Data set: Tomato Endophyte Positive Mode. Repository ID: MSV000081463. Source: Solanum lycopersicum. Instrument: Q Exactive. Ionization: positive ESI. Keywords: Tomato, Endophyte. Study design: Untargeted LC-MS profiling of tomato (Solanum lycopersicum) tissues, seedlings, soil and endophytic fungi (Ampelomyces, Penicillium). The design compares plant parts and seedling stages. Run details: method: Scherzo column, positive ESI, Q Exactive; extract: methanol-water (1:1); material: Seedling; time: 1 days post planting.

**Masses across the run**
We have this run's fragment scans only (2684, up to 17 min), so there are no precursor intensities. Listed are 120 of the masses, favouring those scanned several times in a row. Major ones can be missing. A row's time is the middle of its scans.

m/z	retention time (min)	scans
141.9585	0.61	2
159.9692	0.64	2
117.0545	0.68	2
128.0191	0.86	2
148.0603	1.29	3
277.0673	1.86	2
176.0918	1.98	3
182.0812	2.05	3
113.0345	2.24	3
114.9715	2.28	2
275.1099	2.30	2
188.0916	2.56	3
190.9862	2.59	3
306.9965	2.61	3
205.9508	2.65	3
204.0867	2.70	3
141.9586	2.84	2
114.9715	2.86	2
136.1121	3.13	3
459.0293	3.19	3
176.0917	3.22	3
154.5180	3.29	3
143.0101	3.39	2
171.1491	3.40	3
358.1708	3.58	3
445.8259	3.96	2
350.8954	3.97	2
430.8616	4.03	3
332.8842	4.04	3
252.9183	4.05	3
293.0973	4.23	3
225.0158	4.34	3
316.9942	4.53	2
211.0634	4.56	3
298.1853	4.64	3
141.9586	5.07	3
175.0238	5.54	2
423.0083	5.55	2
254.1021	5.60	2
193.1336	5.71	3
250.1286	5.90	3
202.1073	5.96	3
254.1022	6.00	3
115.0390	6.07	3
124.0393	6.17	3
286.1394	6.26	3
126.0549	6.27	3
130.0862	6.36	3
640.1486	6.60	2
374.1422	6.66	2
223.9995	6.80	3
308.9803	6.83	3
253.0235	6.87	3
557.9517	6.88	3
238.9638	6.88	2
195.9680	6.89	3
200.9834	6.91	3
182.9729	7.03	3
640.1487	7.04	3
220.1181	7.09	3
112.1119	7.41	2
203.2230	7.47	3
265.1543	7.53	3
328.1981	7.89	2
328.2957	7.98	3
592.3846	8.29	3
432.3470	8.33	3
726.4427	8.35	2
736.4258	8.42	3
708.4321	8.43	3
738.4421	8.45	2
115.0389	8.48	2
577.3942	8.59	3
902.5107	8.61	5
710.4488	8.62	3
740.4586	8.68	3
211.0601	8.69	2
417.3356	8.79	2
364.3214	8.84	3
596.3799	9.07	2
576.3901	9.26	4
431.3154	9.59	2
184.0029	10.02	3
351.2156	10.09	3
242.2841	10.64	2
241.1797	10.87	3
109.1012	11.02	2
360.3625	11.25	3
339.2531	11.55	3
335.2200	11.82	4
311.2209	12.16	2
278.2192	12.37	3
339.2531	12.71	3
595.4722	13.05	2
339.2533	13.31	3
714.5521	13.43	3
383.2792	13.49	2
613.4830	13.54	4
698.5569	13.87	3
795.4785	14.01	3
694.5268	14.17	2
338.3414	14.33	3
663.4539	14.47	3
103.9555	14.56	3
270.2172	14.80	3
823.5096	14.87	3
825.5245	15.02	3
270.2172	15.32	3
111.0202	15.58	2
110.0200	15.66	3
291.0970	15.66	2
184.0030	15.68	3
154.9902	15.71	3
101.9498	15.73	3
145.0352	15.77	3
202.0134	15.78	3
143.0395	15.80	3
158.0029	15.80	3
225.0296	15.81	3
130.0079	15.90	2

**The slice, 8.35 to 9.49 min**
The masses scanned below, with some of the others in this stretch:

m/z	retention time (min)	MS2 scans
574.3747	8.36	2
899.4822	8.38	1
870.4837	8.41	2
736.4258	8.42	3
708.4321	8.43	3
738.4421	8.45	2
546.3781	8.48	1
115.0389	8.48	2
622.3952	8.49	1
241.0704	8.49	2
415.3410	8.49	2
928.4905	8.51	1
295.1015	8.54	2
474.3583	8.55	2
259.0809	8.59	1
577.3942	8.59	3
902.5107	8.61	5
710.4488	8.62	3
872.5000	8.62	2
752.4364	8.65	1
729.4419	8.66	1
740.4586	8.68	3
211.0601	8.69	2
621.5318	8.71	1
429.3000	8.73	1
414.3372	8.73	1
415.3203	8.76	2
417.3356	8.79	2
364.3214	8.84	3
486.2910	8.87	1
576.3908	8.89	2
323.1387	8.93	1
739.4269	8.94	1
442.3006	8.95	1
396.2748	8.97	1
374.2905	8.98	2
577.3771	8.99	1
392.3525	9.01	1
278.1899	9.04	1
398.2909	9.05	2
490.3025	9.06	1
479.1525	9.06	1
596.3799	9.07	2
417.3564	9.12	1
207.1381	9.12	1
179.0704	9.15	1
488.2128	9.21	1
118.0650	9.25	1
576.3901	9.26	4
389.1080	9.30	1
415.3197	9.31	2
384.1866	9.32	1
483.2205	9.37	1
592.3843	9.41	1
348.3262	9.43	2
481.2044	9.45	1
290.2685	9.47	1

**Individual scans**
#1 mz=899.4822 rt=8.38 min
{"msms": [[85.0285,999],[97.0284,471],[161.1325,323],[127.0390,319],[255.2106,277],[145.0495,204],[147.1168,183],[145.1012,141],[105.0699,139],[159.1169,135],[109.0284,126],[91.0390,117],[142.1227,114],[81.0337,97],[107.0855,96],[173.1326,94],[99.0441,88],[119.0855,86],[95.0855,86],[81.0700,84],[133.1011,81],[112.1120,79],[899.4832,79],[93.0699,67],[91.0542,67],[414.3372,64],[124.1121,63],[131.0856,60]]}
The ion is C45H72NO17+. Estimated probability 0.95. Likely class: Steroids and steroid derivatives. The selected precursor is its M+1 isotope peak.

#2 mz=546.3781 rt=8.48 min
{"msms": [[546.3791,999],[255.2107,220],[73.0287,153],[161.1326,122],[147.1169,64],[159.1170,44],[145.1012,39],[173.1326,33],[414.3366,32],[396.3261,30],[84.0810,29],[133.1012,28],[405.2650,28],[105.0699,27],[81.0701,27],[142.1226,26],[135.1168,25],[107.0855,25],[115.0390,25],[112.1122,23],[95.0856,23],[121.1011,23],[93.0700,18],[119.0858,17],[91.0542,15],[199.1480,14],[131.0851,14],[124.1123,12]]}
C32H52NO6+; most likely C32H51NO6 as [M+H]+. No structure assigned. Estimated probability 0.92. Likely class: Steroids and steroid derivatives.
Annotated peaks: 73.0287 C3H5O2+; 81.0701 C6H9+; 84.0810 C5H10N+; 91.0542 C7H7+; 93.0700 C7H9+; 95.0856 C7H11+; 105.0699 C8H9+; 107.0855 C8H11+; 112.1122 C7H14N+; 115.0390 C5H7O3+; 119.0858 C9H11+; 121.1011 C9H13+; 124.1123 C8H14N+; 131.0851 C10H11+; 133.1012 C10H13+; 135.1168 C10H15+; 142.1226 C8H16NO+; 145.1012 C11H13+; 147.1169 C11H15+; 159.1170 C12H15+; 161.1326 C12H17+; 173.1326 C13H17+; 199.1480 C15H19+; 255.2107 C19H27+; 396.3261 C27H42NO+; 405.2650 C24H37O5+; 414.3366 C27H44NO2+; 546.3791 C32H52NO6+ precursor

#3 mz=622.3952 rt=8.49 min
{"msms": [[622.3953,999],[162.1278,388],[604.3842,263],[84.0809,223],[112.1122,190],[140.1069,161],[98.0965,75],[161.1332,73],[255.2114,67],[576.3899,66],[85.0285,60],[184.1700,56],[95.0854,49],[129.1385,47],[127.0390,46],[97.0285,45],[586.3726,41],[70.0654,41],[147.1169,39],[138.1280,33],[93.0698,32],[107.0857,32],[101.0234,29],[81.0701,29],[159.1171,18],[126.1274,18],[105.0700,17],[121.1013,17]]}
Precursor ion composition C34H56NO9+; no structure assigned.
Annotated peaks: 70.0654 C4H8N+; 81.0701 C6H9+; 84.0809 C5H10N+; 85.0285 C4H5O2+; 93.0698 C7H9+; 95.0854 C7H11+; 97.0285 C5H5O2+; 98.0965 C6H12N+; 101.0234 C4H5O3+; 105.0700 C8H9+; 107.0857 C8H11+; 112.1122 C7H14N+; 121.1013 C9H13+; 126.1274 C8H16N+; 127.0390 C6H7O3+; 138.1280 C9H16N+; 140.1069 C8H14NO+; 147.1169 C11H15+; 159.1171 C12H15+; 161.1332 C12H17+; 162.1278 C11H16N+; 184.1700 C11H22NO+; 255.2114 C19H27+; 576.3899 C33H54NO7+; 586.3726 C34H52NO7+; 604.3842 C34H54NO8+; 622.3953 C34H56NO9+ precursor

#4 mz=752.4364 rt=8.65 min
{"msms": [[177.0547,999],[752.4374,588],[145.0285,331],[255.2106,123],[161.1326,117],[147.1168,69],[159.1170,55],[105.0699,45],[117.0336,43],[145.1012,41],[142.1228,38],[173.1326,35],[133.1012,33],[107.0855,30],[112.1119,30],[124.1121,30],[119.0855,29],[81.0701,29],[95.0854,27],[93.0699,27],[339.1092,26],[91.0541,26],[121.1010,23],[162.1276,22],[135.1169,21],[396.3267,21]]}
The ion is C43H62NO10+. Estimated probability 0.93. Likely class: Steroids and steroid derivatives.
Annotated peaks: 105.0699 C8H9+; 117.0336 C8H5O+; 145.0285 C9H5O2+; 145.1012 C11H13+; 147.1168 C11H15+; 159.1170 C12H15+; 161.1326 C12H17+; 177.0547 C10H9O3+; 255.2106 C19H27+; 752.4374 C43H62NO10+ precursor

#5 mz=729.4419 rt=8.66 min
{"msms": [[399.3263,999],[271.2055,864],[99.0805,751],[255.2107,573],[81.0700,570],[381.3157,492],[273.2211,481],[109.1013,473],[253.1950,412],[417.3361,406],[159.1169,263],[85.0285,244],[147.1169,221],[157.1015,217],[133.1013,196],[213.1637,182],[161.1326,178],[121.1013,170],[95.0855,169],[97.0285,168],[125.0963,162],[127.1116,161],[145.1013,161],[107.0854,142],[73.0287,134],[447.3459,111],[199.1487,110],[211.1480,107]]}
The ion is C38H65O13+. Estimated probability 0.99. Likely class: Steroids and steroid derivatives.
Annotated peaks: 73.0287 C3H5O2+; 81.0700 C6H9+; 85.0285 C4H5O2+; 95.0855 C7H11+; 97.0285 C5H5O2+; 99.0805 C6H11O+; 107.0854 C8H11+; 109.1013 C8H13+; 121.1013 C9H13+; 125.0963 C8H13O+; 127.1116 C8H15O+; 133.1013 C10H13+; 145.1013 C11H13+; 147.1169 C11H15+; 157.1015 C12H13+; 159.1169 C12H15+; 161.1326 C12H17+; 199.1487 C15H19+; 211.1480 C16H19+; 213.1637 C16H21+; 253.1950 C19H25+; 255.2107 C19H27+; 271.2055 C19H27O+; 273.2211 C19H29O+; 381.3157 C27H41O+; 399.3263 C27H43O2+; 417.3361 C27H45O3+; 447.3459 C28H47O4+

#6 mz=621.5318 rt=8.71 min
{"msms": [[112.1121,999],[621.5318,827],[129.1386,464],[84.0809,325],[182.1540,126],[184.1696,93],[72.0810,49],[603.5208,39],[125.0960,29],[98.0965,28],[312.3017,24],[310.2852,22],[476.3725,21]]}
C36H69N4O4+; most likely C36H68N4O4 as [M+H]+. No structure assigned. Estimated probability 0.90.
Annotated peaks: 72.0810 C4H10N+; 84.0809 C5H10N+; 112.1121 C7H14N+; 129.1386 C7H17N2+; 182.1540 C11H20NO+; 184.1696 C11H22NO+; 621.5318 C36H69N4O4+ precursor

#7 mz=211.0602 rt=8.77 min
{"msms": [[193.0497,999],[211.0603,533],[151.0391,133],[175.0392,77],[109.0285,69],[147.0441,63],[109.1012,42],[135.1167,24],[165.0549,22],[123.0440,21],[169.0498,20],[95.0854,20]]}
[M+H]+ of C10H10O5. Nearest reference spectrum 2,4-diacetylphloroglucinol, CC(=O)c1c(O)cc(O)c(C(C)=O)c1O; the fit is partial, so an isomer is as likely. Compound class: Organic oxygen compounds > Organooxygen compounds.
Annotated peaks: 109.0285 C6H5O2+; 123.0440 C7H7O2+; 147.0441 C9H7O2+; 151.0391 C8H7O3+; 165.0549 C9H9O3+; 169.0498 C8H9O4+; 175.0392 C10H7O3+; 193.0497 C10H9O4+; 211.0603 C10H11O5+ precursor

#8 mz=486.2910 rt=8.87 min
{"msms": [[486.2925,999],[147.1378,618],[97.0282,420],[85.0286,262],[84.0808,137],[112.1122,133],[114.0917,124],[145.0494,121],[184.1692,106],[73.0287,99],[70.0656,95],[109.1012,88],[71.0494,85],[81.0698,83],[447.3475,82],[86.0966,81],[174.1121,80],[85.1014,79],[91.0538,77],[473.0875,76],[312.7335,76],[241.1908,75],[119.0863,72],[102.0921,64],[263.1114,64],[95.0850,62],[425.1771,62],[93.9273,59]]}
Tentative composition C21H44NO11+. Estimated probability 0.56.
Annotated peaks: 71.0494 C4H7O+; 73.0287 C3H5O2+; 81.0698 C6H9+; 85.0286 C4H5O2+; 85.1014 C6H13+; 91.0538 C7H7+; 95.0850 C7H11+; 97.0282 C5H5O2+; 109.1012 C8H13+; 119.0863 C9H11+; 145.0494 C6H9O4+; 147.1378 C8H19O2+; 174.1121 C8H16NO3+; 184.1692 C11H22NO+; 263.1114 C11H19O7+; 486.2925 C21H44NO11+ precursor

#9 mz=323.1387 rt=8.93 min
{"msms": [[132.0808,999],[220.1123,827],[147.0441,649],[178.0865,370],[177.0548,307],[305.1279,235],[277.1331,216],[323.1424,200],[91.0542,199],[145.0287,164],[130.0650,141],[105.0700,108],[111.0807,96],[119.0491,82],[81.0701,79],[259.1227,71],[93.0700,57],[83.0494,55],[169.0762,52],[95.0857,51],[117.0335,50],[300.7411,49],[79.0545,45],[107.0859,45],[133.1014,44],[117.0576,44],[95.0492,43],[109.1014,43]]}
C19H19N2O3+; most likely C19H18N2O3 as [M+H]+. No structure assigned. Estimated probability 0.76.
Ranked candidates for C19H18N2O3 [M+H]+: 0.28 N-(p-Coumaroyl) serotonin, O=C(C=Cc1ccc(O)cc1)NCCc1c[nH]c2ccc(O)cc12; 0.03 Indole-3-acetyl-L-phenylalanine, O=C(Cc1c[nH]c2ccccc12)NC(Cc1ccccc1)C(=O)O; 0.69 something else
Annotated peaks: 79.0545 C6H7+; 81.0701 C6H9+; 83.0494 C5H7O+; 91.0542 C7H7+; 93.0700 C7H9+; 95.0492 C6H7O+; 95.0857 C7H11+; 105.0700 C8H9+; 107.0859 C8H11+; 109.1014 C8H13+; 111.0807 C7H11O+; 117.0335 C8H5O+; 119.0491 C8H7O+; 130.0650 C9H8N+; 132.0808 C9H10N+; 133.1014 C10H13+; 145.0287 C9H5O2+; 147.0441 C9H7O2+; 169.0762 C11H9N2+; 177.0548 C10H9O3+; 178.0865 C10H12NO2+; 220.1123 C16H14N+; 259.1227 C18H15N2+; 277.1331 C18H17N2O+; 305.1279 C19H17N2O2+; 323.1424 C19H19N2O3+ precursor

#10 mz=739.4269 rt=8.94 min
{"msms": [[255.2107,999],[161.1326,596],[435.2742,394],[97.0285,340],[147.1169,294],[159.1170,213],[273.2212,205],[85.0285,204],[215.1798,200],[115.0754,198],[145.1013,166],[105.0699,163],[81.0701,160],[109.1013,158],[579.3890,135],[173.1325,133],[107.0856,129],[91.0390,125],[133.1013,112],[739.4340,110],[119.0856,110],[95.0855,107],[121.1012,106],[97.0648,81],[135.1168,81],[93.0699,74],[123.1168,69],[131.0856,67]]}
The ion is C39H63O13+. Estimated probability 0.92. Likely class: Steroids and steroid derivatives.
Annotated peaks: 81.0701 C6H9+; 85.0285 C4H5O2+; 91.0390 C3H7O3+; 93.0699 C7H9+; 95.0855 C7H11+; 97.0285 C5H5O2+; 97.0648 C6H9O+; 105.0699 C8H9+; 107.0856 C8H11+; 109.1013 C8H13+; 115.0754 C6H11O2+; 119.0856 C9H11+; 121.1012 C9H13+; 123.1168 C9H15+; 131.0856 C10H11+; 133.1013 C10H13+; 135.1168 C10H15+; 145.1013 C11H13+; 147.1169 C11H15+; 159.1170 C12H15+; 161.1326 C12H17+; 173.1325 C13H17+; 215.1798 C16H23+; 255.2107 C19H27+; 273.2212 C19H29O+; 435.2742 C25H39O6+; 579.3890 C33H55O8+; 739.4340 C39H63O13+ precursor

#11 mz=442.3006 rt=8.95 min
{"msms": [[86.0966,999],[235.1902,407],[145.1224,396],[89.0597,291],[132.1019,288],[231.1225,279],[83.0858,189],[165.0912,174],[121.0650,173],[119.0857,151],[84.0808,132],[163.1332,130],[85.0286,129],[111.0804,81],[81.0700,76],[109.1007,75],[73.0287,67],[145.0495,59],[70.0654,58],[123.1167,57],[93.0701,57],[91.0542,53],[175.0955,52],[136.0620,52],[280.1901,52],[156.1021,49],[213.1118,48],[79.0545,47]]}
Tentative formulas, best first: C20H44NO9+, score 0.83. Under C20H44NO9+: assigned product ions: 235.1902 C12H27O4+, 231.1225 C11H19O5+, 213.1118 C11H17O4+, 175.0955 C8H15O4+, 165.0912 C10H13O2+, 163.1332 C8H19O3+, 156.1021 C8H14NO2+, 145.1224 C8H17O2+, 145.0495 C6H9O4+, 123.1167 C9H15+, 121.0650 C8H9O+, 119.0857 C9H11+, 111.0804 C7H11O+, 109.1007 C8H13+, 93.0701 C7H9+, 91.0542 C7H7+, 89.0597 C4H9O2+, 85.0286 C4H5O2+, 83.0858 C6H11+, 81.0700 C6H9+, 79.0545 C6H7+, 73.0287 C3H5O2+.

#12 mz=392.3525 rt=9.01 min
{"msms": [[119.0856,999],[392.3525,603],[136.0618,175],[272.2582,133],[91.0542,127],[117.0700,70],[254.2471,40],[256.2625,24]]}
Tentative composition C25H46NO2+. Estimated probability 0.57.
Annotated peaks: 91.0542 C7H7+; 117.0700 C9H9+; 119.0856 C9H11+; 254.2471 C16H32NO+; 272.2582 C16H34NO2+; 392.3525 C25H46NO2+ precursor

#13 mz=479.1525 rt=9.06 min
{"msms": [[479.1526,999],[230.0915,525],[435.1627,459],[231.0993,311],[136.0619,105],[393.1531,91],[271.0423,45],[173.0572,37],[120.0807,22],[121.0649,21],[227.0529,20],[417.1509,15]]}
C21H28NaO11+; most likely C21H28O11 as [M+Na]+. No structure assigned. Estimated probability 0.99.
Annotated peaks: 173.0572 C9H10NaO2+; 230.0915 C12H15NaO3+•; 231.0993 C12H16NaO3+; 271.0423 C9H12NaO8+; 393.1531 C18H26NaO8+; 435.1627 C20H28NaO9+; 479.1526 C21H28NaO11+ precursor

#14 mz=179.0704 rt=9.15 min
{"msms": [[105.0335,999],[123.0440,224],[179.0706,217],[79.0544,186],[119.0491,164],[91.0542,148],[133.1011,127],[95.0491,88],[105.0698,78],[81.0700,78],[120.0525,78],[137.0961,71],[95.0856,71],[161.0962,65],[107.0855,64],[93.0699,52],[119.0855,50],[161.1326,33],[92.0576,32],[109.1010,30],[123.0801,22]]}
The ion is C10H11O3+. Estimated probability 1.00.
Annotated peaks: 79.0544 C6H7+; 81.0700 C6H9+; 91.0542 C7H7+; 93.0699 C7H9+; 95.0491 C6H7O+; 95.0856 C7H11+; 105.0335 C7H5O+; 105.0698 C8H9+; 107.0855 C8H11+; 119.0491 C8H7O+; 123.0440 C7H7O2+; 179.0706 C10H11O3+ precursor

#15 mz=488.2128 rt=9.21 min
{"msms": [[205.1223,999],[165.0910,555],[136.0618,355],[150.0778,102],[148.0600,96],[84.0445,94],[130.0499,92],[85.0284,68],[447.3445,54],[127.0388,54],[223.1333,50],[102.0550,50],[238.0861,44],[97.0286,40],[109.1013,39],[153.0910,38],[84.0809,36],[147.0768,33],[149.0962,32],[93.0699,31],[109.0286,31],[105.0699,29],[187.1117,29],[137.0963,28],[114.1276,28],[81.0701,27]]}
C22H34NO11+; most likely C22H30O11 as [M+NH4]+. No structure assigned. Estimated probability 0.97.
Annotated peaks: 85.0284 C4H5O2+; 97.0286 C5H5O2+; 127.0388 C6H7O3+; 165.0910 C10H13O2+; 205.1223 C13H17O2+; 223.1333 C13H19O3+; 238.0861 C15H12NO2+

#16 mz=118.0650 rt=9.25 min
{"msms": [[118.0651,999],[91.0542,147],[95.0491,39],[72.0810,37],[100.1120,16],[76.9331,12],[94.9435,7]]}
The ion is C8H8N+. Estimated probability 1.00.
Annotated peaks: 91.0542 C7H7+; 118.0651 C8H8N+ precursor

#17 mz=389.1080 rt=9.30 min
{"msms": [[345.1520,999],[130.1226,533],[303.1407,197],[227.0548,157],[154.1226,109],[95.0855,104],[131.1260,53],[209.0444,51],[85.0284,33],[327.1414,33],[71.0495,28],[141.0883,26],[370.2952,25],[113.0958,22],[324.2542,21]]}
Losses from the precursor: C6H10O5 to 227.0548. Low-mass fragments fit 154.1226 C9H16NO+, 130.1226 C7H16NO+, 95.0855 C7H11+.

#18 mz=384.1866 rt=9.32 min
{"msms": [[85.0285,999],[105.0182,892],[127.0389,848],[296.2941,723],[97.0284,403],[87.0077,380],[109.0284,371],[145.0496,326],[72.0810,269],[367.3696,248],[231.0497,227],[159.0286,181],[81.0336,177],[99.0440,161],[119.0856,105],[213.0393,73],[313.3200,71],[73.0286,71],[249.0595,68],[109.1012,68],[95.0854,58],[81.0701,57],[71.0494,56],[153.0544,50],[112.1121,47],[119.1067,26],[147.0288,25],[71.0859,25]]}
The ion is C15H30NO10+. Estimated probability 1.00. Likely class: Organooxygen compounds.
Annotated peaks: 71.0494 C4H7O+; 73.0286 C3H5O2+; 81.0336 C5H5O+; 81.0701 C6H9+; 85.0285 C4H5O2+; 87.0077 C3H3O3+; 95.0854 C7H11+; 97.0284 C5H5O2+; 99.0440 C5H7O2+; 105.0182 C3H5O4+; 109.0284 C6H5O2+; 109.1012 C8H13+; 119.0856 C9H11+; 127.0389 C6H7O3+; 145.0496 C6H9O4+; 153.0544 C8H9O3+; 159.0286 C6H7O5+

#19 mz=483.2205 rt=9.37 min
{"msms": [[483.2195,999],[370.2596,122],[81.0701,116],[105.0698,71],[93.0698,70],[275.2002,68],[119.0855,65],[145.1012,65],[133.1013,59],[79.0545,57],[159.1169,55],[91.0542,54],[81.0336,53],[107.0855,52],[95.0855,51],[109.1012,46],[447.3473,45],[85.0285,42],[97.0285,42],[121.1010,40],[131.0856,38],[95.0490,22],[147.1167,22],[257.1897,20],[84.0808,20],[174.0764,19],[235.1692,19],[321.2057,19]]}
Low-mass fragments fit 159.1169 C12H15+, 147.1167 C11H15+, 145.1012 C11H13+, 133.1013 C10H13+, 131.0856 C10H11+, 121.1010 C9H13+, 119.0855 C9H11+, 109.1012 C8H13+, 107.0855 C8H11+, 105.0698 C8H9+, 97.0285 C5H5O2+, 95.0855 C7H11+, 93.0698 C7H9+, 91.0542 C7H7+, 85.0285 C4H5O2+, 84.0808 C5H10N+, 81.0701 C6H9+, 81.0336 C5H5O+, 79.0545 C6H7+. Often a marker: 91.0542 (benzyl or tropylium), 84.0808 (lysine or pipecolate immonium); isomers are possible.

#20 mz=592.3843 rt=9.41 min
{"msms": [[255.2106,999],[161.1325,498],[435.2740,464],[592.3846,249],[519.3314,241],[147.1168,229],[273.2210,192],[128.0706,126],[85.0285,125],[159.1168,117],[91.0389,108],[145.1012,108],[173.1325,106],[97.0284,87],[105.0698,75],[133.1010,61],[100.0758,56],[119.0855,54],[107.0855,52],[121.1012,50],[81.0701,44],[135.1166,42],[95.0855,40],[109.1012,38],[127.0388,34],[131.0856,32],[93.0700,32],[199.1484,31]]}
C33H54NO8+; most likely C33H53NO8 as [M+H]+. No structure assigned. Estimated probability 0.93. Likely class: Steroids and steroid derivatives.
Annotated peaks: 81.0701 C6H9+; 85.0285 C4H5O2+; 91.0389 C3H7O3+; 97.0284 C5H5O2+; 100.0758 C5H10NO+; 105.0698 C8H9+; 107.0855 C8H11+; 119.0855 C9H11+; 121.1012 C9H13+; 128.0706 C6H10NO2+; 133.1010 C10H13+; 135.1166 C10H15+; 145.1012 C11H13+; 147.1168 C11H15+; 159.1168 C12H15+; 161.1325 C12H17+; 173.1325 C13H17+; 255.2106 C19H27+; 273.2210 C19H29O+; 435.2740 C25H39O6+; 519.3314 C30H47O7+; 592.3846 C33H54NO8+ precursor

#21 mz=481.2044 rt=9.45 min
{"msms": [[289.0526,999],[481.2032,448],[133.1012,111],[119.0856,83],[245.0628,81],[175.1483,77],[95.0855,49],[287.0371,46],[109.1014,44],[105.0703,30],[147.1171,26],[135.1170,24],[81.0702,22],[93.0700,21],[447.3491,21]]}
C22H34NaO10+; most likely C22H34O10 as [M+Na]+. No structure assigned. Estimated probability 0.98.
Annotated peaks: 95.0855 C7H11+; 109.1014 C8H13+; 119.0856 C9H11+; 133.1012 C10H13+; 175.1483 C13H19+; 245.0628 C8H14NaO7+; 287.0371 C9H12NaO9+; 289.0526 C9H14NaO9+; 481.2032 C22H34NaO10+ precursor

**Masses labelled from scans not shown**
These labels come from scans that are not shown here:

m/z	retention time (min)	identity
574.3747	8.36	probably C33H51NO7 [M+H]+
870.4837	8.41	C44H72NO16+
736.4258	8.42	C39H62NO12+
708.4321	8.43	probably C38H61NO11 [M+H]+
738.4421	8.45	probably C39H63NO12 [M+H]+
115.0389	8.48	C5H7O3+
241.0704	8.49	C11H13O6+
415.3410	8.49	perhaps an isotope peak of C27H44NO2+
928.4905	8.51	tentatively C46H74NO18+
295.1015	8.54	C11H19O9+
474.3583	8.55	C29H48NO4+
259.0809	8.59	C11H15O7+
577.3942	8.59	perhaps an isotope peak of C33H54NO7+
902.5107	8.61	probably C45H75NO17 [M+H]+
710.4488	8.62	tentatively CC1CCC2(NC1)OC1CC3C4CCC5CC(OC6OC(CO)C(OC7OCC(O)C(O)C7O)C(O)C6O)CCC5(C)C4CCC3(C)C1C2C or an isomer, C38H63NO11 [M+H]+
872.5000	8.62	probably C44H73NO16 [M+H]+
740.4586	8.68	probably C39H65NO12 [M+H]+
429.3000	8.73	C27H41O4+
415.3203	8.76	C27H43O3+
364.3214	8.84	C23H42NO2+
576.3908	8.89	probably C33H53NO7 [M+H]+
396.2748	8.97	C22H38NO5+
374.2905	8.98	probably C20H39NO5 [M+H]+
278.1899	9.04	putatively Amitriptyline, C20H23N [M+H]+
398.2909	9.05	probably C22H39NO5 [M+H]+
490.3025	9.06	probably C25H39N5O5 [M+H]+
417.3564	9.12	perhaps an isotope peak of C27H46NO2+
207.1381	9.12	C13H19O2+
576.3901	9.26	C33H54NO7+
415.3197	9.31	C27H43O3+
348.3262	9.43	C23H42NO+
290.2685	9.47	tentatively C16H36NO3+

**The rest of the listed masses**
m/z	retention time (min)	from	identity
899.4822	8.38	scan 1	perhaps an isotope peak of C45H72NO17+
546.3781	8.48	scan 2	probably C32H51NO6 [M+H]+
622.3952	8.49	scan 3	C34H56NO9+
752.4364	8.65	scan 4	C43H62NO10+
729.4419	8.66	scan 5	C38H65O13+
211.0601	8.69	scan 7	tentatively 2,4-diacetylphloroglucinol or an isomer, C10H10O5 [M+H]+
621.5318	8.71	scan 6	probably C36H68N4O4 [M+H]+
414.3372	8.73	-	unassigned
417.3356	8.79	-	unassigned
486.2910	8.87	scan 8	tentatively C21H44NO11+
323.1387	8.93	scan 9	probably C19H18N2O3 [M+H]+
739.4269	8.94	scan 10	C39H63O13+
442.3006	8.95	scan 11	unassigned
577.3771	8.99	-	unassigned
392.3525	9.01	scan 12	tentatively C25H46NO2+
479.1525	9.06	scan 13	probably C21H28O11 [M+Na]+
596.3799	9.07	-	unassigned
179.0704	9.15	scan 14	C10H11O3+
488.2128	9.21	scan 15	probably C22H30O11 [M+NH4]+
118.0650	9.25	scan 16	C8H8N+
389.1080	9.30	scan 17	unassigned
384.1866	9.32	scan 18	C15H30NO10+
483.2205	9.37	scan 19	unassigned
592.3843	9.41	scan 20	probably C33H53NO8 [M+H]+
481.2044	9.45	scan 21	probably C22H34O10 [M+Na]+